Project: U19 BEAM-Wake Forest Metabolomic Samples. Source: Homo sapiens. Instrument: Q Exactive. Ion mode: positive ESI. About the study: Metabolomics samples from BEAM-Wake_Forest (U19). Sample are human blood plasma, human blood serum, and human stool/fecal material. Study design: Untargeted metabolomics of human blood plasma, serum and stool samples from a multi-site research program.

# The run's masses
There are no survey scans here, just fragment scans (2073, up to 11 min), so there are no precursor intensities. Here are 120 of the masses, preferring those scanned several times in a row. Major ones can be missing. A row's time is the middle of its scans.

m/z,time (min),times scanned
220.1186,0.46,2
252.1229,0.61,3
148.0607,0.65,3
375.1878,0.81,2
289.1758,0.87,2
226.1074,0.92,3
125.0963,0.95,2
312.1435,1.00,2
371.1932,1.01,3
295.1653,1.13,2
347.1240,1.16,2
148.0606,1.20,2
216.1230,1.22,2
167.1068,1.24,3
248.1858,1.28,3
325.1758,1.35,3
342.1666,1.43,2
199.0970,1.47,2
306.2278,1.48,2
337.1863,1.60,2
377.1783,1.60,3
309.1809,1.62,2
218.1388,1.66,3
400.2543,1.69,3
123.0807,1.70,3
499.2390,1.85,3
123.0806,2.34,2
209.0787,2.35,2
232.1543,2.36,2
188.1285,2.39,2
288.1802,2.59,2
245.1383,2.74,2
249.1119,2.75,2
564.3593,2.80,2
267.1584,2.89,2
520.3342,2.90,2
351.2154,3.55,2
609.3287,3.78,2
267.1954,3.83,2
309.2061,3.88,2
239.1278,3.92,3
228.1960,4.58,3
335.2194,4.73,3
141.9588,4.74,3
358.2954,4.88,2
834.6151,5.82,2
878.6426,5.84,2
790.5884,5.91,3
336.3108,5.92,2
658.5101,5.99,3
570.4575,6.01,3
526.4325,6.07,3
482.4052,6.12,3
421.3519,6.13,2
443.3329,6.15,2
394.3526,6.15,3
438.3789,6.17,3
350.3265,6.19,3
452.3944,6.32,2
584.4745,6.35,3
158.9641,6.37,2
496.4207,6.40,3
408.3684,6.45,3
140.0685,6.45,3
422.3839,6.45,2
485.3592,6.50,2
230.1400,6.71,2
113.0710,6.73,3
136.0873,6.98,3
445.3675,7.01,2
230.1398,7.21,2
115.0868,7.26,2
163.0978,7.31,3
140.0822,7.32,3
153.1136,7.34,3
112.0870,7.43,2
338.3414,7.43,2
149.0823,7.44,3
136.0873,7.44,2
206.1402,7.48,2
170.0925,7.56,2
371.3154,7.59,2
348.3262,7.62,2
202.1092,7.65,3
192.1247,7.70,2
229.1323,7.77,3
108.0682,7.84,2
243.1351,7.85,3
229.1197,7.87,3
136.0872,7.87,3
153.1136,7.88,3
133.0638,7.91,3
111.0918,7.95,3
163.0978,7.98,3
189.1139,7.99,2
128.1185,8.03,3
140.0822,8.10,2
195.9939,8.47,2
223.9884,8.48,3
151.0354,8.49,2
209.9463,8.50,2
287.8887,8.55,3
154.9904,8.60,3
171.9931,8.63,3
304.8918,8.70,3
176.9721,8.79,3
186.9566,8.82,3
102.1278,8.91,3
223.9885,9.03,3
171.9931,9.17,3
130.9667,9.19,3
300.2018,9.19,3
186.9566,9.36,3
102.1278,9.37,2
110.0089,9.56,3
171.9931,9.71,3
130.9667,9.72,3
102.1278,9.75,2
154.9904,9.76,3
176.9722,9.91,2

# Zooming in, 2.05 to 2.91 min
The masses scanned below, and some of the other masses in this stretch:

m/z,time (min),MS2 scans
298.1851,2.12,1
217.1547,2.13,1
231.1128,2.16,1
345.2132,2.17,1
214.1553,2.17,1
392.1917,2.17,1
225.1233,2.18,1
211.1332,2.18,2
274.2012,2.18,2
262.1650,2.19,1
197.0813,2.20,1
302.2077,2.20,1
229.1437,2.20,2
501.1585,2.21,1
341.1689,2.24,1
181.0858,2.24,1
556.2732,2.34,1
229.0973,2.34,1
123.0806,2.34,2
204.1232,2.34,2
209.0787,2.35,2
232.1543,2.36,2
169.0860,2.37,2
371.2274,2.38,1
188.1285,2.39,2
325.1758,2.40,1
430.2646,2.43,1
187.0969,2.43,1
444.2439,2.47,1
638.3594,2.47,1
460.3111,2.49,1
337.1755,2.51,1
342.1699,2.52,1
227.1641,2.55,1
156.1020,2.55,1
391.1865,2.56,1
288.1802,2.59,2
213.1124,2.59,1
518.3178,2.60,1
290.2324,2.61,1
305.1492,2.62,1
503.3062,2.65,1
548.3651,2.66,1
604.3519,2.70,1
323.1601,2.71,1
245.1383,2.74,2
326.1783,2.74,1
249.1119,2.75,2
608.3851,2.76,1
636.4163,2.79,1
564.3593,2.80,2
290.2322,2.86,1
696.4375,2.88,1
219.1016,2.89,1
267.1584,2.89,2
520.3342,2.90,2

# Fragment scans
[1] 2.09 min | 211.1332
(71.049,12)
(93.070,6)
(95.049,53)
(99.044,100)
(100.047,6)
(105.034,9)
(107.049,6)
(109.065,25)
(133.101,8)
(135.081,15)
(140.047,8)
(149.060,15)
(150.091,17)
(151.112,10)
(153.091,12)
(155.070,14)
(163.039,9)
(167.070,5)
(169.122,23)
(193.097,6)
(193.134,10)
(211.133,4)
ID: C12H19O3+; most likely C12H18O3 as [M+H]+. No structure assigned.
Annotated peaks: m/z 71.049 C4H7O+; m/z 93.070 C7H9+; m/z 95.049 C6H7O+; m/z 99.044 C5H7O2+; m/z 105.034 C7H5O+; m/z 107.049 C7H7O+; m/z 109.065 C7H9O+; m/z 133.101 C10H13+ (loss of C2H6O3); m/z 135.081 C9H11O+ (loss of C3H8O2); m/z 149.060 C9H9O2+; m/z 151.112 C10H15O+ (loss of C2H4O2); m/z 153.091 C9H13O2+ (loss of C3H6O); m/z 155.070 C8H11O3+ (loss of C4H8); m/z 167.070 C9H11O3+ (loss of C3H8); m/z 169.122 C10H17O2+ (loss of C2H2O); m/z 211.133 C12H19O3+ (precursor)

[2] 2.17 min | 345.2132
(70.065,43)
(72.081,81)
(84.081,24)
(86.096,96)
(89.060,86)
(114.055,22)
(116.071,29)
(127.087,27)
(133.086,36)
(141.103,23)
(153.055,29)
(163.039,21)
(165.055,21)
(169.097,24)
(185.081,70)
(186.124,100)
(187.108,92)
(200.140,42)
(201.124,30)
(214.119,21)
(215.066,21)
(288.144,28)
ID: C15H29N4O5+; most likely C15H28N4O5 as [M+H]+. No structure assigned.
Annotated peaks: m/z 70.065 C4H8N+; m/z 72.081 C4H10N+; m/z 84.081 C5H10N+; m/z 86.096 C5H12N+; m/z 89.060 C4H9O2+; m/z 114.055 C5H8NO2+; m/z 116.071 C5H10NO2+; m/z 127.087 C6H11N2O+; m/z 133.086 C6H13O3+; m/z 141.103 C7H13N2O+; m/z 153.055 C8H9O3+; m/z 163.039 C9H7O3+; m/z 165.055 C9H9O3+; m/z 169.097 C8H13N2O2+; m/z 185.081 C9H13O4+; m/z 186.124 C8H16N3O2+; m/z 187.108 C8H15N2O3+; m/z 200.140 C9H18N3O2+; m/z 201.124 C9H17N2O3+; m/z 214.119 C9H16N3O3+; m/z 215.066 C8H11N2O5+

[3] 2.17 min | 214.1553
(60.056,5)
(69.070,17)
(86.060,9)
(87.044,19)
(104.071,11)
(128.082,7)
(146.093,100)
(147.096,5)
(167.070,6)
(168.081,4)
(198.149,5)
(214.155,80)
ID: C10H20N3O2+; most likely C10H19N3O2 as [M+H]+. No structure assigned.
Annotated peaks: m/z 69.070 C5H9+; m/z 86.060 C4H8NO+; m/z 87.044 C4H7O2+; m/z 104.071 C4H10NO2+; m/z 128.082 C5H10N3O+ (loss of C5H10O); m/z 146.093 C5H12N3O2+ (loss of C5H8); m/z 214.155 C10H20N3O2+ (precursor)
Possible structures for C10H19N3O2 [M+H]+ (probability): CC(C)=CCNC(N)=NCCCC(=O)O, p=21%; N-(3-carboxypropyl)-N-(3-methyl-2-butenyl) guanidine, CC(C)=CCN(CCCC(=O)O)C(=N)N, p=10%; CC(C)=CCOC(=O)CCCN=C(N)N (in silico), p=6%; something else, p=63%

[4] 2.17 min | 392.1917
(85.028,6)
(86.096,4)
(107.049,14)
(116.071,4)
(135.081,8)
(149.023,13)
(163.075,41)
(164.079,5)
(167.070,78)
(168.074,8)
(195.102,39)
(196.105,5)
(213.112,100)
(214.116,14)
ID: Tentatively Dihydrosyringin, COc1cc(CCCO)cc(OC)c1OC1OC(CO)C(O)C(O)C1O or a related isomer (C17H26O9, [M+NH4]+). Likely class: Organooxygen compounds.
Annotated peaks: m/z 85.028 C4H5O2+; m/z 107.049 C7H7O+; m/z 135.081 C9H11O+; m/z 149.023 C8H5O3+; m/z 163.075 C10H11O2+; m/z 167.070 C9H11O3+; m/z 195.102 C11H15O3+; m/z 213.112 C11H17O4+

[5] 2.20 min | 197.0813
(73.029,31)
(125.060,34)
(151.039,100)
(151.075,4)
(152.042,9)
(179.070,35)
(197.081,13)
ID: Tentatively beta-Hydroxypropiovanillone, COc1cc(C(=O)CCO)ccc1O (C10H12O4, [M+H]+). Likely class: Organooxygen compounds.
Annotated peaks: m/z 73.029 C3H5O2+; m/z 125.060 C7H9O2+ (loss of C3H4O2); m/z 151.039 C8H7O3+ (loss of C2H6O); m/z 151.075 C9H11O2+ (loss of CH2O2); m/z 179.070 C10H11O3+ (loss of H2O); m/z 197.081 C10H13O4+ (precursor)
Possible structures for C10H12O4 [M+H]+ (probability): beta-Hydroxypropiovanillone, COc1cc(C(=O)CCO)ccc1O, p=57%; 3-hydroxy-1-(3-hydroxy-4-methoxyphenyl)propan-1-one, COc1ccc(C(=O)CCO)cc1O, p=3%; something else, p=40%

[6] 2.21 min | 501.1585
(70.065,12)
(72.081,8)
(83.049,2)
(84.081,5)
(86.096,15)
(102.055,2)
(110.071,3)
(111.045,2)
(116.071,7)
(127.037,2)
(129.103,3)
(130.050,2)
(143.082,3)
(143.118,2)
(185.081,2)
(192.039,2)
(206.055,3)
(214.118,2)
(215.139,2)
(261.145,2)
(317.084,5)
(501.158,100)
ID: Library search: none. No formula scored well. By mass alone: 143.118 C7H15N2O+, 143.082 C6H11N2O2+, 130.050 C5H8NO3+, 129.103 C6H13N2O+, 116.071 C5H10NO2+, 111.045 C6H7O2+, 110.071 C5H8N3+, 102.055 C4H8NO2+, 86.096 C5H12N+, 84.081 C5H10N+, 83.049 C5H7O+, 72.081 C4H10N+, 70.065 C4H8N+.

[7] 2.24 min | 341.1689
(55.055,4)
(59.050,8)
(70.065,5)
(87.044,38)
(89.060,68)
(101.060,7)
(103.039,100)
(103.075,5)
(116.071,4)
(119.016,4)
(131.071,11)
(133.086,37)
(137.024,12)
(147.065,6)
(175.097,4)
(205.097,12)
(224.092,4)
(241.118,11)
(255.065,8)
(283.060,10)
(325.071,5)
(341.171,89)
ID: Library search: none. No formula scored well. By mass alone: 147.065 C6H11O4+, 133.086 C6H13O3+, 131.071 C6H11O3+, 103.075 C5H11O2+, 103.039 C4H7O3+, 101.060 C5H9O2+, 89.060 C4H9O2+, 87.044 C4H7O2+, 70.065 C4H8N+, 59.050 C3H7O+.

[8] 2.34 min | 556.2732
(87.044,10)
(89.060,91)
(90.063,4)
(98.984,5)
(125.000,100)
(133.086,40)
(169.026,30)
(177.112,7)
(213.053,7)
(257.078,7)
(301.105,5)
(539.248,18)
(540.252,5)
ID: C20H47NO14P+; most likely C20H43O14P as [M+NH4]+. No structure assigned. Likely class: Organic phosphoric acids and derivatives.
Annotated peaks: m/z 87.044 C4H7O2+; m/z 89.060 C4H9O2+; m/z 98.984 H4O4P+; m/z 125.000 C2H6O4P+; m/z 133.086 C6H13O3+; m/z 169.026 C4H10O5P+; m/z 177.112 C8H17O4+; m/z 213.053 C6H14O6P+; m/z 257.078 C8H18O7P+; m/z 301.105 C10H22O8P+; m/z 539.248 C20H44O14P+ (loss of NH3)
Possible structures for C20H43O14P [M+NH4]+ (probability): O=P(O)(O)OCCOCCOCCOCCOCCOCCOCCOCCOCCOCCO (in silico), p=14%; O=P(O)(OCCOCCOCCOCCOCCO)OCCOCCOCCOCCOCCO (in silico), p=5%; something else, p=81%

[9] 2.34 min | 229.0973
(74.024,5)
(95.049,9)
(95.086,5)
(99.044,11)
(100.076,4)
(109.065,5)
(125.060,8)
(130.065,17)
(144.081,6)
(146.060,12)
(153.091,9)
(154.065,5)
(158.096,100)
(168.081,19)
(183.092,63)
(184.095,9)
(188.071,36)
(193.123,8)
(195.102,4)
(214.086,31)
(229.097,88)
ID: Ion formula C13H13N2O2+; adduct and structure open.
Annotated peaks: m/z 74.024 C2H4NO2+; m/z 95.049 C6H7O+; m/z 99.044 C5H7O2+; m/z 109.065 C7H9O+; m/z 125.060 C7H9O2+; m/z 130.065 C9H8N+ (loss of C4H5NO2); m/z 144.081 C10H10N+ (loss of C3H3NO2); m/z 146.060 C9H8NO+ (loss of C4H5NO); m/z 154.065 C11H8N+ (loss of C2H5NO2); m/z 158.096 C11H12N+ (loss of C2HNO2); m/z 168.081 C12H10N+ (loss of CH3NO2); m/z 183.092 C12H11N2+ (loss of CH2O2); m/z 188.071 C11H10NO2+ (loss of C2H3N); m/z 229.097 C13H13N2O2+ (precursor)

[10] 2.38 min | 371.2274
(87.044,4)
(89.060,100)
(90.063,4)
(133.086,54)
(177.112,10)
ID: Best structure, with high confidence: Octaethylene glycol, OCCOCCOCCOCCOCCOCCOCCOCCO (C16H34O9, [M+H]+). Likely class: Organooxygen compounds.
Annotated peaks: m/z 87.044 C4H7O2+; m/z 89.060 C4H9O2+ (piece *CCOCCO); m/z 133.086 C6H13O3+ (piece *CCOCCOCCO); m/z 177.112 C8H17O4+ (piece *CCOCCOCCOCCO)
Possible structures for C16H34O9 [M+H]+ (probability): Octaethylene glycol, OCCOCCOCCOCCOCCOCCOCCOCCO, p=92%; something else, p=8%

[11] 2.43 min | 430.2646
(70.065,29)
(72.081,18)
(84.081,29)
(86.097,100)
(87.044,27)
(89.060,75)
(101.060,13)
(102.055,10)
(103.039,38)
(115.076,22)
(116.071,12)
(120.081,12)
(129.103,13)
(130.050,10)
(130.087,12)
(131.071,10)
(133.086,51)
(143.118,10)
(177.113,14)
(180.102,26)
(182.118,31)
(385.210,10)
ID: Ion formula C18H40NO10+; adduct and structure open.
Annotated peaks: m/z 87.044 C4H7O2+; m/z 89.060 C4H9O2+; m/z 101.060 C5H9O2+; m/z 103.039 C4H7O3+; m/z 115.076 C6H11O2+; m/z 131.071 C6H11O3+; m/z 133.086 C6H13O3+; m/z 177.113 C8H17O4+; m/z 180.102 C10H14NO2+; m/z 182.118 C10H16NO2+

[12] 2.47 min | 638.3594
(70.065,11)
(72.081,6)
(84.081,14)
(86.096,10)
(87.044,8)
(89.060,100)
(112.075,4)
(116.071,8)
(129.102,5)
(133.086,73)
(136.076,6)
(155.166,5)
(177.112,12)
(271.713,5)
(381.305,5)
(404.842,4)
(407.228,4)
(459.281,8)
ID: C26H56NO16+; most likely C26H52O16 as [M+NH4]+. No structure assigned. Likely class: Organooxygen compounds.
Annotated peaks: m/z 87.044 C4H7O2+; m/z 89.060 C4H9O2+; m/z 133.086 C6H13O3+; m/z 177.112 C8H17O4+; m/z 459.281 C20H43O11+
Possible structures for C26H52O16 [M+NH4]+ (probability): OCCOCCOCCOCCOCCOCCOCCOCCOCCOCCOC1OC(CO)C(O)C(O)C1O (in silico), p=18%; OCCOCCOCCOCCOCCOCCOCCOCCOCCOCCOCC1OC(O)C(O)C(O)C1O, p=4%; something else, p=78%

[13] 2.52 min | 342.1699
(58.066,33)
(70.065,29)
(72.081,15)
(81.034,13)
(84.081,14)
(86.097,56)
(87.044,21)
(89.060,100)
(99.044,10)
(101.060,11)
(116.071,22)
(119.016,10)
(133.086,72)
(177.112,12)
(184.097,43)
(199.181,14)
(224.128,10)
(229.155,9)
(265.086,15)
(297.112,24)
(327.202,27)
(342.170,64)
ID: Ion formula C20H24NO4+; adduct and structure open.
Annotated peaks: m/z 58.066 C3H8N+; m/z 70.065 C4H8N+; m/z 72.081 C4H10N+; m/z 81.034 C5H5O+; m/z 84.081 C5H10N+; m/z 86.097 C5H12N+; m/z 87.044 C4H7O2+; m/z 99.044 C5H7O2+; m/z 101.060 C5H9O2+; m/z 116.071 C5H10NO2+; m/z 184.097 C9H14NO3+; m/z 224.128 C12H18NO3+; m/z 265.086 C17H13O3+; m/z 297.112 C18H17O4+ (loss of C2H7N); m/z 342.170 C20H24NO4+ (precursor)

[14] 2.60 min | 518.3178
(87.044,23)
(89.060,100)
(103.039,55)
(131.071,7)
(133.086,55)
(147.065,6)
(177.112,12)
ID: C22H48NO12+; most likely C22H44O12 as [M+NH4]+. No structure assigned. Likely class: Carboxylic acids and derivatives.
Annotated peaks: m/z 87.044 C4H7O2+; m/z 89.060 C4H9O2+; m/z 103.039 C4H7O3+; m/z 131.071 C6H11O3+; m/z 133.086 C6H13O3+; m/z 147.065 C6H11O4+; m/z 177.112 C8H17O4+
Possible structures for C22H44O12 [M+NH4]+ (probability): CCOC(=O)COCCOCCOCCOCCOCCOCCOCCOCCOCCO (in silico), p=20%; COC(=O)CCOCCOCCOCCOCCOCCOCCOCCOCCOCCO, p=3%; something else, p=77%

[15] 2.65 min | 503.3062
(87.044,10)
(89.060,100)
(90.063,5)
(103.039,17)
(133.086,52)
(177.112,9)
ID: Neutral formula C22H46O12 ([M+H]+); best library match undecaethylene glycol, SMILES OCCOCCOCCOCCOCCOCCOCCOCCOCCOCCOCCO. Regioisomers cannot be ruled out by MS2. Compound class: Organic oxygen compounds / Organooxygen compounds.
Annotated peaks: m/z 87.044 C4H7O2+; m/z 89.060 C4H9O2+ (piece *CCOCCO); m/z 133.086 C6H13O3+ (piece *CCOCCOCCO); m/z 177.112 C8H17O4+ (piece *CCOCCOCCOCCO)

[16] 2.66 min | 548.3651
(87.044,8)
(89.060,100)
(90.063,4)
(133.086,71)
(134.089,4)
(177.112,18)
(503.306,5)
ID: C24H54NO12+; most likely C24H50O12 as [M+NH4]+. No structure assigned. Likely class: Organooxygen compounds.
Annotated peaks: m/z 87.044 C4H7O2+; m/z 89.060 C4H9O2+; m/z 133.086 C6H13O3+; m/z 177.112 C8H17O4+; m/z 503.306 C22H47O12+ (loss of C2H7N)
Possible structures for C24H50O12 [M+NH4]+ (probability): CCOCCOCCOCCOCCOCCOCCOCCOCCOCCOCCOCCO (in silico), p=13%; something else, p=87%

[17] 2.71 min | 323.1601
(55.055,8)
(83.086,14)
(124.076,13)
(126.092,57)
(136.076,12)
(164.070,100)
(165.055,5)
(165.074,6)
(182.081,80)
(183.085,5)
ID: Ion formula probably C16H23N2O5+. This ion alone may not settle the call.
Annotated peaks: m/z 55.055 C4H7+; m/z 83.086 C6H11+; m/z 124.076 C7H10NO+; m/z 126.092 C7H12NO+; m/z 136.076 C8H10NO+; m/z 164.070 C9H10NO2+; m/z 165.055 C9H9O3+; m/z 182.081 C9H12NO3+

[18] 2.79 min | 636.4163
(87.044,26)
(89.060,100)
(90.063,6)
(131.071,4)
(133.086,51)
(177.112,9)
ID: C28H62NO14+; most likely C28H58O14 as [M+NH4]+. No structure assigned. Likely class: Organooxygen compounds.
Annotated peaks: m/z 87.044 C4H7O2+; m/z 89.060 C4H9O2+; m/z 131.071 C6H11O3+; m/z 133.086 C6H13O3+; m/z 177.112 C8H17O4+
Possible structures for C28H58O14 [M+NH4]+ (probability): CCOCCOCCOCCOCCOCCOCCOCCOCCOCCOCCOCCOCCOCCO, p=19%; OCCOCCOCCOCCOCCOCCOCCCCOCCOCCOCCOCCOCCOCCO (in silico), p=13%; something else, p=68%

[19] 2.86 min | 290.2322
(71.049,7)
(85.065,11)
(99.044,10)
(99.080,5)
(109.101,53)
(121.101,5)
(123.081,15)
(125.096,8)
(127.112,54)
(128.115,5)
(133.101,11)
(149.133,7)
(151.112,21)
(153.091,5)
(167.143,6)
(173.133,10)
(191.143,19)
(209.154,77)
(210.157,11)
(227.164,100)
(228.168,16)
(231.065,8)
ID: C15H32NO4+; most likely C15H28O4 as [M+NH4]+. No structure assigned.
Annotated peaks: m/z 71.049 C4H7O+; m/z 85.065 C5H9O+; m/z 99.044 C5H7O2+; m/z 99.080 C6H11O+; m/z 109.101 C8H13+; m/z 121.101 C9H13+; m/z 123.081 C8H11O+; m/z 125.096 C8H13O+; m/z 127.112 C8H15O+; m/z 133.101 C10H13+; m/z 149.133 C11H17+; m/z 151.112 C10H15O+; m/z 153.091 C9H13O2+; m/z 173.133 C13H17+; m/z 191.143 C13H19O+; m/z 209.154 C13H21O2+; m/z 227.164 C13H23O3+

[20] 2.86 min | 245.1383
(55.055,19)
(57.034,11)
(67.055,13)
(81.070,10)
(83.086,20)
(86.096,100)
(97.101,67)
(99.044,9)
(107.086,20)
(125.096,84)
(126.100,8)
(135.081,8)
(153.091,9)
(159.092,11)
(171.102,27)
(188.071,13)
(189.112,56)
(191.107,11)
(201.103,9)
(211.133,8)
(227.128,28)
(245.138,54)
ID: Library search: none. No formula scored well. Mass differences fit H2O to 227.128, 3 H2O to 191.107, C6H10O5 to 83.086. By mass alone: 171.102 C9H15O3+, 159.092 C10H11N2+, 125.096 C8H13O+, 107.086 C8H11+, 99.044 C5H7O2+, 97.101 C7H13+, 86.096 C5H12N+, 83.086 C6H11+, 81.070 C6H9+, 67.055 C5H7+, 57.034 C3H5O+, 55.055 C4H7+.

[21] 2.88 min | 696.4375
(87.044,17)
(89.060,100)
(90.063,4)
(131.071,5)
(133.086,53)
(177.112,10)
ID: [M+NH4]+ of C30H62O16, probably HO-PEG15-OH, OCCOCCOCCOCCOCCOCCOCCOCCOCCOCCOCCOCCOCCOCCOCCO. Likely class: Organooxygen compounds.
Annotated peaks: m/z 87.044 C4H7O2+; m/z 89.060 C4H9O2+ (piece *CCOCCO); m/z 131.071 C6H11O3+; m/z 133.086 C6H13O3+ (piece *CCOCCOCCO); m/z 177.112 C8H17O4+ (piece *CCOCCOCCOCCO)
Possible structures for C30H62O16 [M+NH4]+ (probability): HO-PEG15-OH, OCCOCCOCCOCCOCCOCCOCCOCCOCCOCCOCCOCCOCCOCCOCCO, p=89%; something else, p=11%

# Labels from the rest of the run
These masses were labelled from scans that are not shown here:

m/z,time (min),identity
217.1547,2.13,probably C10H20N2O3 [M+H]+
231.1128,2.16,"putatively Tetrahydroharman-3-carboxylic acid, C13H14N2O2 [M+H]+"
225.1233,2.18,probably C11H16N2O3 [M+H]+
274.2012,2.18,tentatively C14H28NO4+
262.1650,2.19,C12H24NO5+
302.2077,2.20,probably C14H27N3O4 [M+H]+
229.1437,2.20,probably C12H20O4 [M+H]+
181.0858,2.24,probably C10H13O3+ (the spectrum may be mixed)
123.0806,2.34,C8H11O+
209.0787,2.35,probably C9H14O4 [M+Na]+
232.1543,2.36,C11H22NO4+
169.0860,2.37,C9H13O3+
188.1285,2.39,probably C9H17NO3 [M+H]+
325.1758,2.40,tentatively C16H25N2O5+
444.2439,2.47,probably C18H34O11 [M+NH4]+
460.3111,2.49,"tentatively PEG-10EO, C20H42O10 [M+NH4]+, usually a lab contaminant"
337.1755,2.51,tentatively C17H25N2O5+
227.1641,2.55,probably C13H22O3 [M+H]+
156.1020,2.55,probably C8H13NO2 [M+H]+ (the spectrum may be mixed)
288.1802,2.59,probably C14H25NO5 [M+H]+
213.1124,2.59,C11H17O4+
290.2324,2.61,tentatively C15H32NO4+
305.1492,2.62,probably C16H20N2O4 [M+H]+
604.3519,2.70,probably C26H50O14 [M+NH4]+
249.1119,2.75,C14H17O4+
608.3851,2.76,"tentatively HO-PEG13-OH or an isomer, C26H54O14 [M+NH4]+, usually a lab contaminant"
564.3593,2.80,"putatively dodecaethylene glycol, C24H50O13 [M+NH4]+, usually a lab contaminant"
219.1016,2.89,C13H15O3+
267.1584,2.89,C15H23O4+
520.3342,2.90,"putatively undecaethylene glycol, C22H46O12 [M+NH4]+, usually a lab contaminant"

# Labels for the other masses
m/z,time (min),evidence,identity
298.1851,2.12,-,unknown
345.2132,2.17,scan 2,probably C15H28N4O5 [M+H]+
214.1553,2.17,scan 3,probably C10H19N3O2 [M+H]+
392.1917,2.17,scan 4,"tentatively Dihydrosyringin or an isomer, C17H26O9 [M+NH4]+"
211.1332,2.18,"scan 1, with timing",probably [M+H-H2O]+ of the molecule that gives 229.1437 (C12H20O4)
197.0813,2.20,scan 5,"tentatively beta-Hydroxypropiovanillone, C10H12O4 [M+H]+"
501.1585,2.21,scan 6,unknown
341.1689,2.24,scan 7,unknown
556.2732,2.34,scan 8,probably C20H43O14P [M+NH4]+
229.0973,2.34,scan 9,C13H13N2O2+
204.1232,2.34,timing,probably [M+NH4]+ of the molecule that gives 209.0787 (C9H14O4)
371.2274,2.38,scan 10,"Octaethylene glycol, C16H34O9 [M+H]+, usually a lab contaminant"
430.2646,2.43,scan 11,C18H40NO10+
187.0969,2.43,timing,probably [M+H]+ of the molecule that gives 209.0787 (C9H14O4)
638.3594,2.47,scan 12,probably C26H52O16 [M+NH4]+
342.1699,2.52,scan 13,C20H24NO4+
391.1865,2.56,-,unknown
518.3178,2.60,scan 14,probably C22H44O12 [M+NH4]+
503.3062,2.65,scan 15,"putatively undecaethylene glycol, C22H46O12 [M+H]+, usually a lab contaminant"
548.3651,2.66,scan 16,"probably C24H50O12 [M+NH4]+, in a PEG-type series, so probably a contaminant"
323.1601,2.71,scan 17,tentatively C16H23N2O5+
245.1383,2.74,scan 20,unknown
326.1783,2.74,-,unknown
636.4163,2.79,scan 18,"probably C28H58O14 [M+NH4]+, in a PEG-type series, so probably a contaminant"
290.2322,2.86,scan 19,probably C15H28O4 [M+NH4]+
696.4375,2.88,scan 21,"likely HO-PEG15-OH, C30H62O16 [M+NH4]+, usually a lab contaminant"

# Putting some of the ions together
- At 2.20 min, 2 masses probably come from one molecule, C12H20O4: 229.1437 [M+H]+ and 211.1332 [M+H-H2O]+.
- At 2.35 min, 3 masses probably come from one molecule, C9H14O4: 209.0787 [M+Na]+, 187.0969 [M+H]+ and 204.1232 [M+NH4]+.